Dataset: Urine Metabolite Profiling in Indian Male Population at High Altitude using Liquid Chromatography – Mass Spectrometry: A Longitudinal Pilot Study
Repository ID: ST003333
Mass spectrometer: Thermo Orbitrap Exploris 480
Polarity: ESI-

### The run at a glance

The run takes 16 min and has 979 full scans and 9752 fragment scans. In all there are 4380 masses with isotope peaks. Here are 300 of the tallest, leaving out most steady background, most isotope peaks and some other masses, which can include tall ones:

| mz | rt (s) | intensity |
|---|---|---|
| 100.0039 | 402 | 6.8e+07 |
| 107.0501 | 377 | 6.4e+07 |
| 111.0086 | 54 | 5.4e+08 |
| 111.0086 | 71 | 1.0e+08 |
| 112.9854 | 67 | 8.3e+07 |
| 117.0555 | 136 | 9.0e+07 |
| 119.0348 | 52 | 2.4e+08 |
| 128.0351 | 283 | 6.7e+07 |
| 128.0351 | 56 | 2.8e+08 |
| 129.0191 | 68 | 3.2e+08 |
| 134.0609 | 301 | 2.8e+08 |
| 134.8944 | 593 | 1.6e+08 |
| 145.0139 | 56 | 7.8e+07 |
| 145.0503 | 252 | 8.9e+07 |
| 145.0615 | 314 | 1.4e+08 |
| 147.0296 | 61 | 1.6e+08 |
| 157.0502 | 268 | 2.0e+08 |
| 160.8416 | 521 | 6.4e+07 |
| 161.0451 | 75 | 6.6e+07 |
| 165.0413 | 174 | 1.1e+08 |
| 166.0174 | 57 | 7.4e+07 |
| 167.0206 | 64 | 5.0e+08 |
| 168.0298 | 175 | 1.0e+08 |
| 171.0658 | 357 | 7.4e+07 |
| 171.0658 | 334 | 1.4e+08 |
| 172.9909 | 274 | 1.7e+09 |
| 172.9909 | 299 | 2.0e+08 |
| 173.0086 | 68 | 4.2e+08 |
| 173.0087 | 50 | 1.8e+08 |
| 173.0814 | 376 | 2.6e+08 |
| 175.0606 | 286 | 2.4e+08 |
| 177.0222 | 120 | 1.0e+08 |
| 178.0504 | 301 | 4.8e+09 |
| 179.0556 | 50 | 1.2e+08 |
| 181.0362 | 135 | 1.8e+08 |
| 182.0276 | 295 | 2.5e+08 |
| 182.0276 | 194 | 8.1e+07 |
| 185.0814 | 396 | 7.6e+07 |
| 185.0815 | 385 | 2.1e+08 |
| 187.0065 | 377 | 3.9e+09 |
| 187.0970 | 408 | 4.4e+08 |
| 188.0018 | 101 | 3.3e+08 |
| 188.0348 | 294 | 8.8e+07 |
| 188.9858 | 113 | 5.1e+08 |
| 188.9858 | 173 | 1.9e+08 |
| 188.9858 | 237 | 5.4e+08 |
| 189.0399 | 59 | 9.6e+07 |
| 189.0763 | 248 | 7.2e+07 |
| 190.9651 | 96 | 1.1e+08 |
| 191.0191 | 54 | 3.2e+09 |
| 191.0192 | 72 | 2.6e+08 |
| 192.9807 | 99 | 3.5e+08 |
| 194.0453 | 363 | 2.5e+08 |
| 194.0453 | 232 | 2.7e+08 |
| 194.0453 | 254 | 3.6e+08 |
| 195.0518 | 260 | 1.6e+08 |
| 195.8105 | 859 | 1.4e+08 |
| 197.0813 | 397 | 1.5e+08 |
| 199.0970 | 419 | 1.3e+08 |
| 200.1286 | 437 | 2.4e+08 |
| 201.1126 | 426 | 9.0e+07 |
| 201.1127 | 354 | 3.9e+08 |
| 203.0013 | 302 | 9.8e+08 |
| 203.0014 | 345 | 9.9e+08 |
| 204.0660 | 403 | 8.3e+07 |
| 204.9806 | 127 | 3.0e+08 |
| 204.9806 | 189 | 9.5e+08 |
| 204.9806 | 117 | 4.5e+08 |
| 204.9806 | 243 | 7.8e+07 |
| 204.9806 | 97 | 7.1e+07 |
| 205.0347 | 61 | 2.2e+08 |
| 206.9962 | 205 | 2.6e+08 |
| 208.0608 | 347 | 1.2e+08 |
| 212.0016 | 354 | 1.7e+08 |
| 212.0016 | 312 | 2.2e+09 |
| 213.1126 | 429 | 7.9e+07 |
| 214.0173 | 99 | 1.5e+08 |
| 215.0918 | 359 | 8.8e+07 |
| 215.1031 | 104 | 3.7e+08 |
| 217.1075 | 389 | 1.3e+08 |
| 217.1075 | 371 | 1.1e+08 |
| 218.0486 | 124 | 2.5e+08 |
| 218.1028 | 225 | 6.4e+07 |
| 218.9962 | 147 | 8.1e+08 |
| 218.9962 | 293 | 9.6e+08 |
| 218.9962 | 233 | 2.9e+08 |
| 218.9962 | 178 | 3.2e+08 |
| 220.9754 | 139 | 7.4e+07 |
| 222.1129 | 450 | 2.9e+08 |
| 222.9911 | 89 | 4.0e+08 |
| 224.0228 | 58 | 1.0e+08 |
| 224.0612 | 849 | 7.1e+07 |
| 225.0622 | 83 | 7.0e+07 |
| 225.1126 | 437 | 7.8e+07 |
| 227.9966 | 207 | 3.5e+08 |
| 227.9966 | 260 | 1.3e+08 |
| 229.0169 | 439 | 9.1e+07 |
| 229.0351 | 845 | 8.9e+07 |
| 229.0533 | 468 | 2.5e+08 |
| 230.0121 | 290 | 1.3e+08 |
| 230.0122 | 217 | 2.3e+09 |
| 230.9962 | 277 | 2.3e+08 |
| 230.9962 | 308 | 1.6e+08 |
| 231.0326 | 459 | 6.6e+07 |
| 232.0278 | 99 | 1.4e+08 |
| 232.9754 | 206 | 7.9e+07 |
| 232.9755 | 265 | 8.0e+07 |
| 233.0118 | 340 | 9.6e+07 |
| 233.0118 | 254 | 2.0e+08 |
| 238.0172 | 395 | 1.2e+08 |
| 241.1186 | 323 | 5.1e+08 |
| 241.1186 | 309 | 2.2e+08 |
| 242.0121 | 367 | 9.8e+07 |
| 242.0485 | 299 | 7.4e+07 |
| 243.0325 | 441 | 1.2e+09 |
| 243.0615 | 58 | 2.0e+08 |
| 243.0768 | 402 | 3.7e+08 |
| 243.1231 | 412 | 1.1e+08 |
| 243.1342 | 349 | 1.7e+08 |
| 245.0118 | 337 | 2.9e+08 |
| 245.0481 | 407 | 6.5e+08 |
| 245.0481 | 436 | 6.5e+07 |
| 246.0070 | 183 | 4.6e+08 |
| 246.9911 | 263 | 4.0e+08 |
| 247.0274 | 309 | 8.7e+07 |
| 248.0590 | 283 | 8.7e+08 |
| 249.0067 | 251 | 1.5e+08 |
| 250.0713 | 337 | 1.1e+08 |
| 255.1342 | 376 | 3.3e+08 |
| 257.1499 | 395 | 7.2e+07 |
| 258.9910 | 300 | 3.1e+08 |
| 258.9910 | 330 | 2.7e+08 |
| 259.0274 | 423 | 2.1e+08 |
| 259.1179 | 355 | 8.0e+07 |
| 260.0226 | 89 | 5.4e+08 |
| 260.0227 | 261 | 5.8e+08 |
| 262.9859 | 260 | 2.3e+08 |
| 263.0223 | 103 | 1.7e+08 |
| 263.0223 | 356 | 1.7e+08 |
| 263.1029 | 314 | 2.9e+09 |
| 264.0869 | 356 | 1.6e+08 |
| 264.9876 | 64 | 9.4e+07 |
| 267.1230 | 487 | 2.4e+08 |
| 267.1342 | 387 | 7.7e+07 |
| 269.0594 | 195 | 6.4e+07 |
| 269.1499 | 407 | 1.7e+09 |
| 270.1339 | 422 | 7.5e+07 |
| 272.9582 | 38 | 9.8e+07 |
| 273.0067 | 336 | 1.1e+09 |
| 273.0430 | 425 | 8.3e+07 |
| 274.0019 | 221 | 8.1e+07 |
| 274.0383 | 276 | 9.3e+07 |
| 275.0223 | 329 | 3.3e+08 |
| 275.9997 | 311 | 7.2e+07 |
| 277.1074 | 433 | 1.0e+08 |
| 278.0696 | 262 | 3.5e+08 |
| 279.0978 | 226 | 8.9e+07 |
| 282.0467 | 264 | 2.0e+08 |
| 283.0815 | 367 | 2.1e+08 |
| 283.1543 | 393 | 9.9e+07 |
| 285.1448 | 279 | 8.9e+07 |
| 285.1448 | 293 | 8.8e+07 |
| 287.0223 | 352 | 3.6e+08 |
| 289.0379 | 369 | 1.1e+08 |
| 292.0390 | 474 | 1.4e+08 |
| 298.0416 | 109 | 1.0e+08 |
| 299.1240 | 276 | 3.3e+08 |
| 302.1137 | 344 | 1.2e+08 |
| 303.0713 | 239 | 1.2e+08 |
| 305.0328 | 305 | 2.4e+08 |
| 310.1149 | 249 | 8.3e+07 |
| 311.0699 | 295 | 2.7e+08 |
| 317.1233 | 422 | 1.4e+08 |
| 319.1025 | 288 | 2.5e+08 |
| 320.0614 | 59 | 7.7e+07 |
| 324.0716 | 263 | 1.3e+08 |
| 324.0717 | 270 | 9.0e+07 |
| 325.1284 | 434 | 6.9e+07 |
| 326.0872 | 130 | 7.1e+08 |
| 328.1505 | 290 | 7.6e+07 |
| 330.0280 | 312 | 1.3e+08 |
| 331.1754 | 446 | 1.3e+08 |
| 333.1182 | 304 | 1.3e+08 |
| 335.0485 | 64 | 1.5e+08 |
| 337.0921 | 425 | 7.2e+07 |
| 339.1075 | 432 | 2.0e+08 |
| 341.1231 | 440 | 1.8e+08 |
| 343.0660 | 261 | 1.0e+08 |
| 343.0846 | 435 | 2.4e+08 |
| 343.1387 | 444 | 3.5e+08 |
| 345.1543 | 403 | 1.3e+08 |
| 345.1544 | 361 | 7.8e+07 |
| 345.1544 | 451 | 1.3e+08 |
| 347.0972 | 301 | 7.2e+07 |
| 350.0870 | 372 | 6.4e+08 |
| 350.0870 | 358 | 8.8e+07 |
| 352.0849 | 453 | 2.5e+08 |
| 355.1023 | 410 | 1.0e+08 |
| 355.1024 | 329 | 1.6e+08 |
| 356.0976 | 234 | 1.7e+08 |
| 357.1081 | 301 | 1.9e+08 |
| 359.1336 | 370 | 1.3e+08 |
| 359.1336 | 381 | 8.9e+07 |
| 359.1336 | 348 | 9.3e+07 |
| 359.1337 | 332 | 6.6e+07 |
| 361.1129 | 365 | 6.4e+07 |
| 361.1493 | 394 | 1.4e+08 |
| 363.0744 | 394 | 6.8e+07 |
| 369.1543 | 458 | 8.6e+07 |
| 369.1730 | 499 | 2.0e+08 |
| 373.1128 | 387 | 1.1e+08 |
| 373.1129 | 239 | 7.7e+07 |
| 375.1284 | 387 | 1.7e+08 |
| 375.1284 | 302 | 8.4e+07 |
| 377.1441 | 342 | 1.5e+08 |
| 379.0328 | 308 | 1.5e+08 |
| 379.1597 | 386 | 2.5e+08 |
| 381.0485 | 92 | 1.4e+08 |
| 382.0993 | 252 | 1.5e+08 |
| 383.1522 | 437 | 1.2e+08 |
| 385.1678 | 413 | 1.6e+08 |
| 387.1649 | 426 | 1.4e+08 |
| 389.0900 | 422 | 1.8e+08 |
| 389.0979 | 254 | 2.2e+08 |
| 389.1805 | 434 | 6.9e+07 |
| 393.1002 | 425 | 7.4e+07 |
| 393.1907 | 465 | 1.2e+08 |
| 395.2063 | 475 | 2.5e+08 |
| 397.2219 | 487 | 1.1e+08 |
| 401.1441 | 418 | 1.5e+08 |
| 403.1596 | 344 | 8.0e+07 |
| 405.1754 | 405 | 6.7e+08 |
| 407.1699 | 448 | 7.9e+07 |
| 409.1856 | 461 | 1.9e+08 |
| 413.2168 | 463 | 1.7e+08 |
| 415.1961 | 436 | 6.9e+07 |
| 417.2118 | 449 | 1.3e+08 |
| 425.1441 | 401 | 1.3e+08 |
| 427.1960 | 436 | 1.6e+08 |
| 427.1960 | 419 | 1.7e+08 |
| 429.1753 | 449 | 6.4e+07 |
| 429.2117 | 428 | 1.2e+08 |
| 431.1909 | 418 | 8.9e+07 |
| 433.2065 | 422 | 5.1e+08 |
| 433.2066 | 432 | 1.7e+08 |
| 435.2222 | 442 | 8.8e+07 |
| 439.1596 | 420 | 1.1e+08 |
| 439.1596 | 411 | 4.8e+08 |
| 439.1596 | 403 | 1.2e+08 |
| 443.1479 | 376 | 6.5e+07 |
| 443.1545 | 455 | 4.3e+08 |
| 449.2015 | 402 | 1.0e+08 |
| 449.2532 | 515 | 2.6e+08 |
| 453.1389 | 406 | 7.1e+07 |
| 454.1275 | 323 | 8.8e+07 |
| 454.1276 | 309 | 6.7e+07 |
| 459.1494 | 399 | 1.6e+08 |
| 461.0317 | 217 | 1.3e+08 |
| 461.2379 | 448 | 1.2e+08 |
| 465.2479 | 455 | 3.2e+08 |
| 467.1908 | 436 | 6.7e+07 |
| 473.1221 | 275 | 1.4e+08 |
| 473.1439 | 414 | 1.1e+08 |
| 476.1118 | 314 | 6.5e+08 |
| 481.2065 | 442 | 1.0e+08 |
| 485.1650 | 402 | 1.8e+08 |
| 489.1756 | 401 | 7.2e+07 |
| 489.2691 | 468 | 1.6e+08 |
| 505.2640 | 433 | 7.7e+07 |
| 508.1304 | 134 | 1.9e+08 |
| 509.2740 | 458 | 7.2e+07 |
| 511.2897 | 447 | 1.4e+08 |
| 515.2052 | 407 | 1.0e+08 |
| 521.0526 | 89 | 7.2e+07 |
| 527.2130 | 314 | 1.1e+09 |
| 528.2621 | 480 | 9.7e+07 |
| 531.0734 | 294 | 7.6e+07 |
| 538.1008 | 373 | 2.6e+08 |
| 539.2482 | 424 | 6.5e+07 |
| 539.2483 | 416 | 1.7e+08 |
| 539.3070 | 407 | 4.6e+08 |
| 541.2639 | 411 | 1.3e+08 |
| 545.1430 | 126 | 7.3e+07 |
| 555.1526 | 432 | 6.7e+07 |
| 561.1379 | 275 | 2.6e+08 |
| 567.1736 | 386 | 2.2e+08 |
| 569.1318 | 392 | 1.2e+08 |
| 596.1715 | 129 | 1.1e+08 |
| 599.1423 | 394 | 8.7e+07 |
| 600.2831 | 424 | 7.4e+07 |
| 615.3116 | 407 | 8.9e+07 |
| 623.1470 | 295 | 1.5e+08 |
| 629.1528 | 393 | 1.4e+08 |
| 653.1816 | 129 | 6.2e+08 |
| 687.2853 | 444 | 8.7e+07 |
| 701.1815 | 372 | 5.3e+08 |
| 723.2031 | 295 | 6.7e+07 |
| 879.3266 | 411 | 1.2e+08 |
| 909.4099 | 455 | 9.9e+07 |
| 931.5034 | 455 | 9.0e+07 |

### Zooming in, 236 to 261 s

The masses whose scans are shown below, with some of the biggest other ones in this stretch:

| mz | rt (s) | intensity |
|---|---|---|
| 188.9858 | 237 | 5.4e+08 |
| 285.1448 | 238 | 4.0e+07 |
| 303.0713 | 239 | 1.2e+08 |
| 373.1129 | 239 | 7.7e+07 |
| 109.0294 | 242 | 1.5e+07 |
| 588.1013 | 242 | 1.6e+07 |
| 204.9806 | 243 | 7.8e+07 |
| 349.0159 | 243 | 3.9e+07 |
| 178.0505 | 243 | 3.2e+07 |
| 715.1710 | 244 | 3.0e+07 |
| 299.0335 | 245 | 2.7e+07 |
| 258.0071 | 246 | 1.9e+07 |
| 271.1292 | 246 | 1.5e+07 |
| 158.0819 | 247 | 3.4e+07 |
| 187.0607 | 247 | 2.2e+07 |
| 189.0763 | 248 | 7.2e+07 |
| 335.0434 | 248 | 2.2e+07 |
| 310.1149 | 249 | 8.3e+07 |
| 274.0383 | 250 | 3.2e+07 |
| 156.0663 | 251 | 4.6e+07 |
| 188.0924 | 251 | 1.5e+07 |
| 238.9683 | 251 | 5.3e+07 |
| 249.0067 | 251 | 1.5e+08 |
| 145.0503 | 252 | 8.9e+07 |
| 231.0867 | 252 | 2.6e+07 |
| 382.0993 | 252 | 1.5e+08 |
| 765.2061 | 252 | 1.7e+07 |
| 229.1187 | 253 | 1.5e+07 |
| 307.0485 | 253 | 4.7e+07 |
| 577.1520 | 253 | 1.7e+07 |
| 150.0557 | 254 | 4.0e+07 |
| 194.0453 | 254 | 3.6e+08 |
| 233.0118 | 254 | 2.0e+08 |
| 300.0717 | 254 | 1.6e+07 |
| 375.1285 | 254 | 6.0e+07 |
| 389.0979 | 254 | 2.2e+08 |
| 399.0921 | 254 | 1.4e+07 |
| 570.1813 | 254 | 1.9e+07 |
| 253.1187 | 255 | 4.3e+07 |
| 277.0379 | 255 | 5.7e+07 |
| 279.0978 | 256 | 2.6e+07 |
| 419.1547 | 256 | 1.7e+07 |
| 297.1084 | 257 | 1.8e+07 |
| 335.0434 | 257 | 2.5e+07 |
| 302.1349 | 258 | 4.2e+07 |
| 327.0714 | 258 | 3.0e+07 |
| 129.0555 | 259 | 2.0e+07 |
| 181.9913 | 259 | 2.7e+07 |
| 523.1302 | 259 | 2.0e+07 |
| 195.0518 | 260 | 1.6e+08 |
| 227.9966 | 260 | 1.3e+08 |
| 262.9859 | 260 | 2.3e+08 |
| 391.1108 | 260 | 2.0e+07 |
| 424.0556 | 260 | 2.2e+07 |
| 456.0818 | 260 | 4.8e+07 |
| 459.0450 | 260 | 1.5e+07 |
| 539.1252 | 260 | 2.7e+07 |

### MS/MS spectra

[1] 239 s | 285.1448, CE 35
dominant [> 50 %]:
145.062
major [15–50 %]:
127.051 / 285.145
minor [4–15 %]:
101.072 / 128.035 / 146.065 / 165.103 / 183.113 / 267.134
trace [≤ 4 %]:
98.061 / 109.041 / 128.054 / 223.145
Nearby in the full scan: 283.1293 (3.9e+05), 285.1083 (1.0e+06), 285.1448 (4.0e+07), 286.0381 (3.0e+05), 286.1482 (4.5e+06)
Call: C13H21N2O5-; most likely C13H22N2O5 as [M-H]-. No structure assigned. Likely class: Carboxylic acids and derivatives.
Peaks:
  101.072: C4H9N2O-
  127.051: C5H7N2O2-
  128.035: C5H6NO3-
  145.062: C5H9N2O3-
  165.103: C9H13N2O-
  183.113: C9H15N2O2-
  267.134: C13H19N2O4- (H2O lost)
  285.145: C13H21N2O5- precursor

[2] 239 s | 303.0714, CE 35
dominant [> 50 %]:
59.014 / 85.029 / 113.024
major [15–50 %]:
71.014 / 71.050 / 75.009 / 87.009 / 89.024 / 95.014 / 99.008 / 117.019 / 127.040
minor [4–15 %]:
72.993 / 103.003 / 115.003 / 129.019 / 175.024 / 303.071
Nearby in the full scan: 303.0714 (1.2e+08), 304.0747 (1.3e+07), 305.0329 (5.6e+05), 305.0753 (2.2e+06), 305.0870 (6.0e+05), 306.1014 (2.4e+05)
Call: C12H15O9-; most likely C12H16O9 as [M-H]-. No structure assigned. Likely class: Organooxygen compounds.
Ranked candidates for C12H16O9 [M-H]-:
  CC1=C(OC2OC(C(=O)O)C(O)C(O)C2O)C(=O)C(C)O1 (in silico): 16%
  other: 84%
Peaks:
  59.014: C2H3O2-
  71.014: C3H3O2-
  71.050: C4H7O-
  72.993: C2HO3-
  75.009: C2H3O3-
  85.029: C4H5O2-
  87.009: C3H3O3-
  89.024: C3H5O3-
  95.014: C5H3O2-
  99.008: C4H3O3-
  103.003: C3H3O4-
  113.024: C5H5O3-
  115.003: C4H3O4-
  117.019: C4H5O4-
  127.040: C6H7O3-
  129.019: C5H5O4-
  175.024: C6H7O6-
  303.071: C12H15O9- precursor

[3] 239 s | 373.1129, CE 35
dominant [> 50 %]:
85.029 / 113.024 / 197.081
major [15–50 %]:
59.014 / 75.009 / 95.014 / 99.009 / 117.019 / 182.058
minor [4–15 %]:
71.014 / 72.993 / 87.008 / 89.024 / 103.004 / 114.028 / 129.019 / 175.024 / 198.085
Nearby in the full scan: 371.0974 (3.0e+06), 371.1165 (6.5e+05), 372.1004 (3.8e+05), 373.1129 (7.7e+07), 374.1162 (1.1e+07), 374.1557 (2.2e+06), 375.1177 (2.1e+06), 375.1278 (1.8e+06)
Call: C16H21O10-; most likely C16H22O10 as [M-H]-. No structure assigned. Likely class: Organooxygen compounds.
Peaks:
  59.014: C2H3O2-
  71.014: C3H3O2-
  72.993: C2HO3-
  75.009: C2H3O3-
  85.029: C4H5O2-
  87.008: C3H3O3-
  89.024: C3H5O3-
  95.014: C5H3O2-
  99.009: C4H3O3-
  103.004: C3H3O4-
  113.024: C5H5O3-
  117.019: C4H5O4-
  129.019: C5H5O4-
  175.024: C6H7O6-
  182.058: C9H10O4-•
  197.081: C10H13O4-

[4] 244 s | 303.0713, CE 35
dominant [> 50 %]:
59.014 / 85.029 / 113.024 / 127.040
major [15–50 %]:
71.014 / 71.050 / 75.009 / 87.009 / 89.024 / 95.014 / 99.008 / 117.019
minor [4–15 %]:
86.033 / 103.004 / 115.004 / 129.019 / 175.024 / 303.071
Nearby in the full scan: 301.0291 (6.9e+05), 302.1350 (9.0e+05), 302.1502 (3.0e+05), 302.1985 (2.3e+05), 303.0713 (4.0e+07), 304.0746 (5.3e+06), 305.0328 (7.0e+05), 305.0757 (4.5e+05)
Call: C12H15O9-; most likely C12H16O9 as [M-H]-. No structure assigned. Likely class: Organooxygen compounds.
Ranked candidates for C12H16O9 [M-H]-:
  CC1=C(OC2OC(C(=O)O)C(O)C(O)C2O)C(=O)C(C)O1 (in silico): 16%
  other: 84%
Peaks:
  59.014: C2H3O2-
  71.014: C3H3O2-
  71.050: C4H7O-
  75.009: C2H3O3-
  85.029: C4H5O2-
  87.009: C3H3O3-
  89.024: C3H5O3-
  95.014: C5H3O2-
  99.008: C4H3O3-
  103.004: C3H3O4-
  113.024: C5H5O3-
  115.004: C4H3O4-
  117.019: C4H5O4-
  127.040: C6H7O3-
  129.019: C5H5O4-
  175.024: C6H7O6-
  303.071: C12H15O9- precursor

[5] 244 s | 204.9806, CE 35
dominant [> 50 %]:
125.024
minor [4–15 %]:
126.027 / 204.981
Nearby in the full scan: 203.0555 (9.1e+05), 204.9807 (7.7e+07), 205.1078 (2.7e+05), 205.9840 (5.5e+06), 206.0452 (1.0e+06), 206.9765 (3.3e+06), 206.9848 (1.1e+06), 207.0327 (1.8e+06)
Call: C6H5O6S-; most likely C6H6O6S as [M-H]-. No structure assigned. Likely class: Organic sulfuric acids and derivatives.
Ranked candidates for C6H6O6S [M-H]-:
  Pyrogallol-2-O-sulfate, O=S(=O)(O)Oc1c(O)cccc1O: 6%
  4-hydroxycatechol sulfate, O=S(=O)(O)Oc1cc(O)ccc1O: 6%
  Pyrogallol-1-O-sulphate, O=S(=O)(O)Oc1cccc(O)c1O: 4%
  (3,4-dihydroxyphenyl) hydrogen sulfate, O=S(=O)(O)Oc1ccc(O)c(O)c1 (in silico): 4%
  other: 80%
Peaks:
  125.024: C6H5O3- (SO3 lost)
  204.981: C6H5O6S- precursor

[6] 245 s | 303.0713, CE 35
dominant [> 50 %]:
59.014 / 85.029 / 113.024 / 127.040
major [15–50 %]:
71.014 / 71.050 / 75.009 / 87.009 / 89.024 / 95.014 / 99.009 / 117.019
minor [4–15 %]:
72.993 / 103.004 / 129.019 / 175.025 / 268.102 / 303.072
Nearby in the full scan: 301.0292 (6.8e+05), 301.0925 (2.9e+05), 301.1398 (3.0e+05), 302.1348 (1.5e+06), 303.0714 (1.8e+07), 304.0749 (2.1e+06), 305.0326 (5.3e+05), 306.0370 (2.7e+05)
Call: C12H15O9-; most likely C12H16O9 as [M-H]-. No structure assigned. Likely class: Organooxygen compounds.
Ranked candidates for C12H16O9 [M-H]-:
  CC1=C(OC2OC(C(=O)O)C(O)C(O)C2O)C(=O)C(C)O1 (in silico): 16%
  other: 84%
Peaks:
  59.014: C2H3O2-
  71.014: C3H3O2-
  71.050: C4H7O-
  72.993: C2HO3-
  75.009: C2H3O3-
  85.029: C4H5O2-
  87.009: C3H3O3-
  89.024: C3H5O3-
  95.014: C5H3O2-
  99.009: C4H3O3-
  103.004: C3H3O4-
  113.024: C5H5O3-
  117.019: C4H5O4-
  127.040: C6H7O3-
  129.019: C5H5O4-
  175.025: C6H7O6-
  303.072: C12H15O9- precursor

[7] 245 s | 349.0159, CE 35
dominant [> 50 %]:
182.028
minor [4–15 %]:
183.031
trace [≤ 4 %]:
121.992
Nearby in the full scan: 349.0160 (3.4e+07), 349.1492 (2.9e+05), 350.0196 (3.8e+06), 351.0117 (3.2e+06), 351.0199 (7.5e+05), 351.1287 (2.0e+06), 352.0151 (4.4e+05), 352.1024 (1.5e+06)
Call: C11H13N2O7S2-; most likely C11H14N2O7S2 as [M-H]-. No structure assigned. Likely class: Carboxylic acids and derivatives.
Ranked candidates for C11H14N2O7S2 [M-H]-:
  CC(=O)Nc1ccc(OS(=O)(=O)O)c(SCC(N)C(=O)O)c1 (in silico): 16%
  NC(CSC(Cc1ccc(OS(=O)(=O)O)cc1)=NO)C(=O)O (in silico): 3%
  other: 81%
Peaks:
  182.028: C8H8NO2S-

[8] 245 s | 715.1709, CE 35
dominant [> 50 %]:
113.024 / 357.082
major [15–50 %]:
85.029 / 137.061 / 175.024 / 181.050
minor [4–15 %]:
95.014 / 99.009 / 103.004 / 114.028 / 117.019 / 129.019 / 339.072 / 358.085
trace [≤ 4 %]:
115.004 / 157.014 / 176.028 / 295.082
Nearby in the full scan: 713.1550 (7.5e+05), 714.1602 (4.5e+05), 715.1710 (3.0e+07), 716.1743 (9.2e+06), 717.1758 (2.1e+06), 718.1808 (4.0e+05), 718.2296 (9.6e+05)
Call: The ion is C30H35O20-.
Peaks:
  85.029: C4H5O2-
  95.014: C5H3O2-
  99.009: C4H3O3-
  103.004: C3H3O4-
  113.024: C5H5O3-
  117.019: C4H5O4-
  129.019: C5H5O4-
  137.061: C8H9O2-
  175.024: C6H7O6-
  181.050: C9H9O4-
  339.072: C15H15O9-
  357.082: C15H17O10-

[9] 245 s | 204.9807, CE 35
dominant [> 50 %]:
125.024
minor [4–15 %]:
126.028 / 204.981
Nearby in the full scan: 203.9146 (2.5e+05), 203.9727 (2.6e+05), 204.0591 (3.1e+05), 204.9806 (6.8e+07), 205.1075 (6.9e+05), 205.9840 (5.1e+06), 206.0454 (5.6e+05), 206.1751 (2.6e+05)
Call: C6H5O6S-; most likely C6H6O6S as [M-H]-. No structure assigned. Likely class: Organic sulfuric acids and derivatives.
Ranked candidates for C6H6O6S [M-H]-:
  Pyrogallol-2-O-sulfate, O=S(=O)(O)Oc1c(O)cccc1O: 6%
  4-hydroxycatechol sulfate, O=S(=O)(O)Oc1cc(O)ccc1O: 6%
  Pyrogallol-1-O-sulphate, O=S(=O)(O)Oc1cccc(O)c1O: 4%
  (3,4-dihydroxyphenyl) hydrogen sulfate, O=S(=O)(O)Oc1ccc(O)c(O)c1 (in silico): 4%
  other: 80%
Peaks:
  125.024: C6H5O3- (SO3 lost)
  204.981: C6H5O6S- precursor

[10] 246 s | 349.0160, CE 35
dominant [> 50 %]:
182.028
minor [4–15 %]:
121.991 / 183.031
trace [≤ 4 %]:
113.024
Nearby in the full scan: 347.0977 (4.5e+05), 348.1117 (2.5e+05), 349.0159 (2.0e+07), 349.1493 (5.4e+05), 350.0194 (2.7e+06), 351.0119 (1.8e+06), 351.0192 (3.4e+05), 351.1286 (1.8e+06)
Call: C11H13N2O7S2-; most likely C11H14N2O7S2 as [M-H]-. No structure assigned. Likely class: Carboxylic acids and derivatives.
Ranked candidates for C11H14N2O7S2 [M-H]-:
  CC(=O)Nc1ccc(OS(=O)(=O)O)c(SCC(N)C(=O)O)c1 (in silico): 16%
  NC(CSC(Cc1ccc(OS(=O)(=O)O)cc1)=NO)C(=O)O (in silico): 3%
  other: 81%
Peaks:
  121.991: C2H4NO3S-
  182.028: C8H8NO2S-

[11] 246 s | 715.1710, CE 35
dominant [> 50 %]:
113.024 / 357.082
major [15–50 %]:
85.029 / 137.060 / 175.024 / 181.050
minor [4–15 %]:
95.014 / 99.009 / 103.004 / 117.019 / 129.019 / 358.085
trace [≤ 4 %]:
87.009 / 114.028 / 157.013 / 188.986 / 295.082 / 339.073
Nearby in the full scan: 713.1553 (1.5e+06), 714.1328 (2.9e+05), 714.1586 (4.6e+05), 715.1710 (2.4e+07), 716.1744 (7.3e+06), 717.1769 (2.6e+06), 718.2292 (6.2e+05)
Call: The ion is C30H35O20-. Likely class: Organooxygen compounds.
Peaks:
  85.029: C4H5O2-
  95.014: C5H3O2-
  99.009: C4H3O3-
  103.004: C3H3O4-
  113.024: C5H5O3-
  117.019: C4H5O4-
  129.019: C5H5O4-
  137.060: C8H9O2-
  175.024: C6H7O6-
  181.050: C9H9O4-
  357.082: C15H17O10-

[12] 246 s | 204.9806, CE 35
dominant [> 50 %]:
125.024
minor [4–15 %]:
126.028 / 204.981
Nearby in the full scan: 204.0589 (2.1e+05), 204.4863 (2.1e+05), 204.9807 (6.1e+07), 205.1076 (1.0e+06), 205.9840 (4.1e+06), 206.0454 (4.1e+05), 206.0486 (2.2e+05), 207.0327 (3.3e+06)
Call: C6H5O6S-; most likely C6H6O6S as [M-H]-. No structure assigned.
Ranked candidates for C6H6O6S [M-H]-:
  Pyrogallol-2-O-sulfate, O=S(=O)(O)Oc1c(O)cccc1O: 6%
  4-hydroxycatechol sulfate, O=S(=O)(O)Oc1cc(O)ccc1O: 6%
  Pyrogallol-1-O-sulphate, O=S(=O)(O)Oc1cccc(O)c1O: 4%
  (3,4-dihydroxyphenyl) hydrogen sulfate, O=S(=O)(O)Oc1ccc(O)c(O)c1 (in silico): 4%
  other: 80%
Peaks:
  125.024: C6H5O3- (SO3 lost)
  204.981: C6H5O6S- precursor

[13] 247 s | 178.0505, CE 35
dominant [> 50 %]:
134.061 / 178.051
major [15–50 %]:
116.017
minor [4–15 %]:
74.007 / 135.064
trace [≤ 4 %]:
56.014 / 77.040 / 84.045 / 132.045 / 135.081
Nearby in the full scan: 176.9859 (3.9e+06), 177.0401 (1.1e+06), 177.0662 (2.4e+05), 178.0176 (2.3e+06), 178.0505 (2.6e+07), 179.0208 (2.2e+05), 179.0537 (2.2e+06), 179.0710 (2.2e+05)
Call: Tentatively Hippuric acid, O=C(O)CNC(=O)c1ccccc1 (C9H9NO3, [M-H]-).
Ranked candidates for C9H9NO3 [M-H]-:
  Hippuric acid, O=C(O)CNC(=O)c1ccccc1: 67%
  other: 33%
Peaks:
  134.061: C8H8NO- (CO2 lost)
  178.051: C9H8NO3- precursor

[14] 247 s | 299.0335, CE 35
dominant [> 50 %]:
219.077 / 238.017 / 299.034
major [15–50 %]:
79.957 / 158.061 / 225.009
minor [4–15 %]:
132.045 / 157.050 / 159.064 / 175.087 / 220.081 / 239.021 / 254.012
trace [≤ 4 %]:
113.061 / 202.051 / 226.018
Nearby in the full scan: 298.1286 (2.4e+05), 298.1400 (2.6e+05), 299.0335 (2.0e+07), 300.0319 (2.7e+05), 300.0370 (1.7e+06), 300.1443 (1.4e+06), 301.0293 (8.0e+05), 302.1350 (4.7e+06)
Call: C11H11N2O6S-; most likely C11H12N2O6S as [M-H]-. No structure assigned.
Peaks:
  132.045: C8H6NO-
  157.050: C7H9O4-
  158.061: C10H8NO-
  175.087: C10H11N2O-
  219.077: C11H11N2O3- (SO3 lost)
  225.009: C9H7NO4S-•
  238.017: C10H8NO4S- (CH3NO2 lost)
  254.012: C10H8NO5S- (CH3NO lost)
  299.034: C11H11N2O6S- precursor

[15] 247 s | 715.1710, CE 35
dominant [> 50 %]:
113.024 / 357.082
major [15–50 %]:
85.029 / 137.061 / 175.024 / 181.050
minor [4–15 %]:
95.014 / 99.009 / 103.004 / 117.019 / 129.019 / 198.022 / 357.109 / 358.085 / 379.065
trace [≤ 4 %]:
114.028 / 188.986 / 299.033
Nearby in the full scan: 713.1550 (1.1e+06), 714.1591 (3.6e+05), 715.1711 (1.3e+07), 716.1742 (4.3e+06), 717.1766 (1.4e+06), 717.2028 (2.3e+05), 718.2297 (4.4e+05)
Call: The ion is C30H35O20-. Likely class: Organooxygen compounds.
Peaks:
  85.029: C4H5O2-
  95.014: C5H3O2-
  99.009: C4H3O3-
  103.004: C3H3O4-
  113.024: C5H5O3-
  117.019: C4H5O4-
  129.019: C5H5O4-
  137.061: C8H9O2-
  175.024: C6H7O6-
  181.050: C9H9O4-
  357.082: C15H17O10-

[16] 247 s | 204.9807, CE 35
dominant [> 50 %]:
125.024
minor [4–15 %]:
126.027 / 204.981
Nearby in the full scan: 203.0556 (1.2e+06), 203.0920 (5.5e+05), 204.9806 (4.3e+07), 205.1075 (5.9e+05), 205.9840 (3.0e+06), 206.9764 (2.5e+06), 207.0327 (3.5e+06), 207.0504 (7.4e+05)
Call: C6H5O6S-; most likely C6H6O6S as [M-H]-. No structure assigned.
Ranked candidates for C6H6O6S [M-H]-:
  Pyrogallol-2-O-sulfate, O=S(=O)(O)Oc1c(O)cccc1O: 6%
  4-hydroxycatechol sulfate, O=S(=O)(O)Oc1cc(O)ccc1O: 6%
  Pyrogallol-1-O-sulphate, O=S(=O)(O)Oc1cccc(O)c1O: 4%
  (3,4-dihydroxyphenyl) hydrogen sulfate, O=S(=O)(O)Oc1ccc(O)c(O)c1 (in silico): 4%
  other: 80%
Peaks:
  125.024: C6H5O3- (SO3 lost)
  204.981: C6H5O6S- precursor

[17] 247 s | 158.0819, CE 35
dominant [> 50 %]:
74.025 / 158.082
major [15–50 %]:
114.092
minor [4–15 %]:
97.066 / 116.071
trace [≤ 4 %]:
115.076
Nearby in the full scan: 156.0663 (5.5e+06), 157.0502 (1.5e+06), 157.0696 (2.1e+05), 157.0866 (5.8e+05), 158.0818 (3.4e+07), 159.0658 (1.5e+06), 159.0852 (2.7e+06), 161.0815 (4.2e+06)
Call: C7H12NO3-; most likely C7H13NO3 as [M-H]-. No structure assigned.
Ranked candidates for C7H13NO3 [M-H]-:
  Isovalerylglycine, CC(C)CC(=O)NCC(=O)O: 8%
  Gly-C5:0, CCCCC(=O)NCC(=O)O: 7%
  2-methylbutyrylglycine, CCC(C)C(=O)NCC(=O)O: 5%
  other: 80%
Peaks:
  74.025: C2H4NO2- (C5H8O lost)
  97.066: C6H9O- (CH3NO2 lost)
  114.092: C6H12NO- (CO2 lost)
  116.071: C5H10NO2- (C2H2O lost)
  158.082: C7H12NO3- precursor

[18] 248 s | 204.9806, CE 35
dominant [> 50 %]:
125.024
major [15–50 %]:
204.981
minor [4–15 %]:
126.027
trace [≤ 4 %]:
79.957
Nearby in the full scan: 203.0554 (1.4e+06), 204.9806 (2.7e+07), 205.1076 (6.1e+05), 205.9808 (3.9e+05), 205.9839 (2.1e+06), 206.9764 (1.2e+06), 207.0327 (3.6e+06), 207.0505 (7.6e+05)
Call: C6H5O6S-; most likely C6H6O6S as [M-H]-. No structure assigned. Likely class: Organic sulfuric acids and derivatives.
Ranked candidates for C6H6O6S [M-H]-:
  Pyrogallol-2-O-sulfate, O=S(=O)(O)Oc1c(O)cccc1O: 6%
  4-hydroxycatechol sulfate, O=S(=O)(O)Oc1cc(O)ccc1O: 6%
  Pyrogallol-1-O-sulphate, O=S(=O)(O)Oc1cccc(O)c1O: 4%
  (3,4-dihydroxyphenyl) hydrogen sulfate, O=S(=O)(O)Oc1ccc(O)c(O)c1 (in silico): 4%
  other: 80%
Peaks:
  125.024: C6H5O3- (SO3 lost)
  204.981: C6H5O6S- precursor

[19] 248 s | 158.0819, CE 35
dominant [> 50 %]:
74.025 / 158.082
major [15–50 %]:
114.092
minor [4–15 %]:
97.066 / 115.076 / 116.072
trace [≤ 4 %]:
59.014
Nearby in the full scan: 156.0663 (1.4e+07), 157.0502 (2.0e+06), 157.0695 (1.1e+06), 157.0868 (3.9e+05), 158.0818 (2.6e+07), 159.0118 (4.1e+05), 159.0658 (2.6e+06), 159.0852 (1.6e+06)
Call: C7H12NO3-; most likely C7H13NO3 as [M-H]-. No structure assigned. Likely class: Carboxylic acids and derivatives.
Ranked candidates for C7H13NO3 [M-H]-:
  Isovalerylglycine, CC(C)CC(=O)NCC(=O)O: 8%
  Gly-C5:0, CCCCC(=O)NCC(=O)O: 7%
  2-methylbutyrylglycine, CCC(C)C(=O)NCC(=O)O: 5%
  other: 80%
Peaks:
  74.025: C2H4NO2- (C5H8O lost)
  97.066: C6H9O- (CH3NO2 lost)
  114.092: C6H12NO- (CO2 lost)
  115.076: C6H11O2- (HNCO lost)
  116.072: C5H10NO2- (C2H2O lost)
  158.082: C7H12NO3- precursor

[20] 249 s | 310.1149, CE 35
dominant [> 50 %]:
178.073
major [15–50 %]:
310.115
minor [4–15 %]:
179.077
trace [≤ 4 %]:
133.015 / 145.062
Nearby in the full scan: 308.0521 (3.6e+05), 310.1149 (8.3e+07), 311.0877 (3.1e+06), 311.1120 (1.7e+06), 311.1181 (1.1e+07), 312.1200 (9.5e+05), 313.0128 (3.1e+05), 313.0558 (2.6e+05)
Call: [M-H]- of C12H17N5O5; a weak lead is N2,N2-Dimethylguanosine, CN(C)c1nc2c(ncn2C2OC(CO)C(O)C2O)c(=O)[nH]1 or something close to it. Likely class: Purine nucleosides.
Ranked candidates for C12H17N5O5 [M-H]-:
  N2,N2-Dimethylguanosine, CN(C)c1nc2c(ncn2C2OC(CO)C(O)C2O)c(=O)[nH]1: 29%
  other: 71%
Peaks:
  178.073: C7H8N5O-
  310.115: C12H16N5O5- precursor

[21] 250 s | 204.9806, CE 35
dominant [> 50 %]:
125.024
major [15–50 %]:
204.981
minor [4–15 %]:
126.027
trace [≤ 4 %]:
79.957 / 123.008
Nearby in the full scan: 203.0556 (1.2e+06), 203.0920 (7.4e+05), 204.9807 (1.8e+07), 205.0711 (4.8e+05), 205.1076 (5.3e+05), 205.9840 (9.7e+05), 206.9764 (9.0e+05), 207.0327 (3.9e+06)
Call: C6H5O6S-; most likely C6H6O6S as [M-H]-. No structure assigned. Likely class: Organic sulfuric acids and derivatives.
Ranked candidates for C6H6O6S [M-H]-:
  Pyrogallol-2-O-sulfate, O=S(=O)(O)Oc1c(O)cccc1O: 6%
  4-hydroxycatechol sulfate, O=S(=O)(O)Oc1cc(O)ccc1O: 6%
  Pyrogallol-1-O-sulphate, O=S(=O)(O)Oc1cccc(O)c1O: 4%
  (3,4-dihydroxyphenyl) hydrogen sulfate, O=S(=O)(O)Oc1ccc(O)c(O)c1 (in silico): 4%
  other: 80%
Peaks:
  125.024: C6H5O3- (SO3 lost)
  204.981: C6H5O6S- precursor

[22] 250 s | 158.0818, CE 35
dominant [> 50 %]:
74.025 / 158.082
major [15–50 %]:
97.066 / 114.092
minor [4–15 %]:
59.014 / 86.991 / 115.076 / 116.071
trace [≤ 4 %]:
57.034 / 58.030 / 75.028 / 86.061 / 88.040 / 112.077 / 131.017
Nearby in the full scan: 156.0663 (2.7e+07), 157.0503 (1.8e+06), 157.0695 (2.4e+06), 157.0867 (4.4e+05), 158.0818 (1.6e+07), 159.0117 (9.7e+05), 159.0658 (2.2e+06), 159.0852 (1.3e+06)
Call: C7H12NO3-; most likely C7H13NO3 as [M-H]-. No structure assigned. Likely class: Carboxylic acids and derivatives.
Ranked candidates for C7H13NO3 [M-H]-:
  Isovalerylglycine, CC(C)CC(=O)NCC(=O)O: 7%
  Gly-C5:0, CCCCC(=O)NCC(=O)O: 7%
  2-methylbutyrylglycine, CCC(C)C(=O)NCC(=O)O: 5%
  other: 81%
Peaks:
  59.014: C2H3O2- (C5H9NO lost)
  74.025: C2H4NO2- (C5H8O lost)
  97.066: C6H9O- (CH3NO2 lost)
  114.092: C6H12NO- (CO2 lost)
  115.076: C6H11O2- (HNCO lost)
  116.071: C5H10NO2- (C2H2O lost)
  158.082: C7H12NO3- precursor

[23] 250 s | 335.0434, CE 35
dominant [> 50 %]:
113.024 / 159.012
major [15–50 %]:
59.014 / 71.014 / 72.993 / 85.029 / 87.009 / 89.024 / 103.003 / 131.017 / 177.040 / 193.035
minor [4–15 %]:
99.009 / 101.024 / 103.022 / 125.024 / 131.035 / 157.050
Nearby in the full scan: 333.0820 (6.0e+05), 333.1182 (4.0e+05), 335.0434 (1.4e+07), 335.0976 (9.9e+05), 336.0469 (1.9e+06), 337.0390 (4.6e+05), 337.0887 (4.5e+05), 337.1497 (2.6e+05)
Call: C12H15O9S-; most likely C12H16O9S as [M-H]-. No structure assigned.
Peaks:
  59.014: C2H3O2-
  71.014: C3H3O2-
  72.993: C2HO3-
  85.029: C4H5O2-
  87.009: C3H3O3-
  89.024: C3H5O3-
  99.009: C4H3O3-
  101.024: C4H5O3-
  103.003: C3H3O4-
  103.022: C4H7OS-
  113.024: C5H5O3-
  125.024: C6H5O3-
  131.017: C5H7O2S-
  131.035: C5H7O4-
  157.050: C7H9O4-
  159.012: C6H7O3S-
  177.040: C6H9O6-
  193.035: C6H9O7-

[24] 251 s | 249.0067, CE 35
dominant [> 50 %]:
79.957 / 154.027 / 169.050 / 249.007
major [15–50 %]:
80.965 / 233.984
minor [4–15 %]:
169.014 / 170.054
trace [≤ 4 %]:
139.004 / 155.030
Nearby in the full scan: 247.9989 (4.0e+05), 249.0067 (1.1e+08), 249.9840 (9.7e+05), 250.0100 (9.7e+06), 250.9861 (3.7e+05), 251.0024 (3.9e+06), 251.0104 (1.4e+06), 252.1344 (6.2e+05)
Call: C8H9O7S-; most likely C8H10O7S as [M-H]-. No structure assigned. Likely class: Organic sulfuric acids and derivatives.
Ranked candidates for C8H10O7S [M-H]-:
  COc1cc(O)cc(OC)c1OS(=O)(=O)O (in silico): 6%
  COc1cc(OS(=O)(=O)O)cc(OC)c1O (in silico): 6%
  other: 88%
Peaks:
  80.965: HO3S-
  154.027: C7H6O4-•
  169.014: C7H5O5- (CH4O2S lost)
  169.050: C8H9O4- (SO3 lost)
  233.984: C7H6O7S-•
  249.007: C8H9O7S- precursor

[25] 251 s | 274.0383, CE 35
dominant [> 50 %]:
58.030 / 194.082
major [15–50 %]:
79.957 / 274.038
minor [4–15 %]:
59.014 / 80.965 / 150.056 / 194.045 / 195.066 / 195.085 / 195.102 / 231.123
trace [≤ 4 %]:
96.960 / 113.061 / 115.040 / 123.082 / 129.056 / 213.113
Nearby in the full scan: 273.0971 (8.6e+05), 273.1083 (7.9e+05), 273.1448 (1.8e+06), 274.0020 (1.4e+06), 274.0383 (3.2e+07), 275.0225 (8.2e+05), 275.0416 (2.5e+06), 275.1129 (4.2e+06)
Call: C10H12NO6S-; most likely C10H13NO6S as [M-H]-. No structure assigned.
Ranked candidates for C10H13NO6S [M-H]-:
  COc1cc(CNC(C)=O)ccc1OS(=O)(=O)O (in silico): 15%
  other: 85%
Peaks:
  58.030: C2H4NO-
  59.014: C2H3O2-
  80.965: HO3S-
  150.056: C8H8NO2-
  194.045: C9H8NO4- (CH4O2S lost)
  194.082: C10H12NO3- (SO3 lost)
  195.066: C10H11O4- (HNO2S lost)
  274.038: C10H12NO6S- precursor

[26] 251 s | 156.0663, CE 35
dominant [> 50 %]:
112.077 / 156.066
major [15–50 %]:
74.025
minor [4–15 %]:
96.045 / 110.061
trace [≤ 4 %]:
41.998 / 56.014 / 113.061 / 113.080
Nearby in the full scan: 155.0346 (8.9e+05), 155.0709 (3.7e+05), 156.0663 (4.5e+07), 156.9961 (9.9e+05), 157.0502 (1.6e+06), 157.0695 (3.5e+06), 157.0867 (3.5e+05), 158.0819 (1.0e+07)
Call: The ion is C7H10NO3-. Likely class: Carboxylic acids and derivatives.
Peaks:
  74.025: C2H4NO2- (C5H6O lost)
  96.045: C5H6NO- (C2H4O2 lost)
  110.061: C6H8NO- (CH2O2 lost)
  112.077: C6H10NO- (CO2 lost)
  113.061: C6H9O2- (HNCO lost)
  156.066: C7H10NO3- precursor

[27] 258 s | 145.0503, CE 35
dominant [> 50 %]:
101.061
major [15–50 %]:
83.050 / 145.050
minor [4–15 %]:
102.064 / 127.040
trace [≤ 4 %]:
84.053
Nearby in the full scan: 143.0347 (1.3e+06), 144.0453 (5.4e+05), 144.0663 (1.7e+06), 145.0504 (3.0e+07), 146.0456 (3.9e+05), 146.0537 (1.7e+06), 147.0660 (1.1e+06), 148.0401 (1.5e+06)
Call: The ion is C6H9O4-. Likely class: Fatty Acyls.
Peaks:
  83.050: C5H7O- (CH2O3 lost)
  101.061: C5H9O2- (CO2 lost)
  127.040: C6H7O3- (H2O lost)
  145.050: C6H9O4- precursor

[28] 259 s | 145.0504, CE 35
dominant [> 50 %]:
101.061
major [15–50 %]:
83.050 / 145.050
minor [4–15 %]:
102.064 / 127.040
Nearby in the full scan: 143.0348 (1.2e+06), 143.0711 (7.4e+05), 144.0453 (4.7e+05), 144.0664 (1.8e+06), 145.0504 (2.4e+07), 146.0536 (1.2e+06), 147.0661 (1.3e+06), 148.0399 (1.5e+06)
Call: The ion is C6H9O4-. Likely class: Fatty Acyls.
Peaks:
  83.050: C5H7O- (CH2O3 lost)
  101.061: C5H9O2- (CO2 lost)
  127.040: C6H7O3- (H2O lost)
  145.050: C6H9O4- precursor

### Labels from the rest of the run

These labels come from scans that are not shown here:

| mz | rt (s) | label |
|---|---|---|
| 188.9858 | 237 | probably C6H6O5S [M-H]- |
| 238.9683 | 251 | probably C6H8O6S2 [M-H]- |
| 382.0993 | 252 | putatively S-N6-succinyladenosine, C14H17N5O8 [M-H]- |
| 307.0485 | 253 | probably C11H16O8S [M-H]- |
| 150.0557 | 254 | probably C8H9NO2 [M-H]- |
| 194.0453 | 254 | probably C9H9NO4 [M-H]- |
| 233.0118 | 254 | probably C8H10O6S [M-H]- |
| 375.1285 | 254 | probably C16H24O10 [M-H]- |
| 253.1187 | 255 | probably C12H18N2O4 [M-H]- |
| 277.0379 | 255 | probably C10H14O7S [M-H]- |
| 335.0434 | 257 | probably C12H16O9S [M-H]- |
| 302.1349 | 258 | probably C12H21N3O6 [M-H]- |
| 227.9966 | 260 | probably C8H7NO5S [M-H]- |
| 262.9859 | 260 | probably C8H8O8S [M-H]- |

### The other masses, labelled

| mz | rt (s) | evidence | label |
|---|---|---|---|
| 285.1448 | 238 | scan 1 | probably C13H22N2O5 [M-H]- |
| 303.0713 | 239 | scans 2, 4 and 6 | probably C12H16O9 [M-H]- |
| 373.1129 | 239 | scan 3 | probably C16H22O10 [M-H]- |
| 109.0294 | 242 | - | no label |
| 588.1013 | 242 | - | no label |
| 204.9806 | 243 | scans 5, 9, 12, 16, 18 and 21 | probably C6H6O6S [M-H]- |
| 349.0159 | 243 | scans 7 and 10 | probably C11H14N2O7S2 [M-H]- |
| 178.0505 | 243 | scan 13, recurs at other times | tentatively Hippuric acid, C9H9NO3 [M-H]- (perhaps background, or a peak's tail) |
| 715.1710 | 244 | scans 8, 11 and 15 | C30H35O20- |
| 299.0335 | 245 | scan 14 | probably C11H12N2O6S [M-H]- |
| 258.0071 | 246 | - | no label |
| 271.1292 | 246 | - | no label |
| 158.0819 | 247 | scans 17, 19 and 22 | probably C7H13NO3 [M-H]- |
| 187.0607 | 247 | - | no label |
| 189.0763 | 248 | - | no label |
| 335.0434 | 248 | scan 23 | probably C12H16O9S [M-H]- |
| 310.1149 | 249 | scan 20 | tentatively N2,N2-Dimethylguanosine or an isomer, C12H17N5O5 [M-H]- |
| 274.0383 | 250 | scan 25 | probably C10H13NO6S [M-H]- |
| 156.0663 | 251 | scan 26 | C7H10NO3- |
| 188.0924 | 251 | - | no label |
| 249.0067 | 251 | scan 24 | probably C8H10O7S [M-H]- |
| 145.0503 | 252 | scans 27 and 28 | C6H9O4- |
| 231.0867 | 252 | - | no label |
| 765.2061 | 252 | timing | probably [2M-H]- of the molecule that gives 382.0993 (putatively S-N6-succinyladenosine) |
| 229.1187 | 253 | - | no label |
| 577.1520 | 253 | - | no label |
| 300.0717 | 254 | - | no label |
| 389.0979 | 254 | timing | probably [2M-H]- of the molecule that gives 194.0453 (C9H9NO4) |
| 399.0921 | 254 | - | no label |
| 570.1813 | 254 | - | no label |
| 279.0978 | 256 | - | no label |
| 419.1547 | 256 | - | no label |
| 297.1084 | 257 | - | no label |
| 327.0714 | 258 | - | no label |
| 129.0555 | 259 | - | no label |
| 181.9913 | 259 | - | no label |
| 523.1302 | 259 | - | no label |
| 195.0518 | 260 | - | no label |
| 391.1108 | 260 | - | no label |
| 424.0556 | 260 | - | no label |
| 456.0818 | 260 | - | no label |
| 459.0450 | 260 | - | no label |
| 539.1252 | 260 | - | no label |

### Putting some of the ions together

- At 252 s, 2 masses probably come from one molecule, putatively S-N6-succinyladenosine (C14H17N5O8): 382.0993 [M-H]- and 765.2061 [2M-H]-.
- At 254 s, 2 masses probably come from one molecule, C9H9NO4: 194.0453 [M-H]- and 389.0979 [2M-H]-.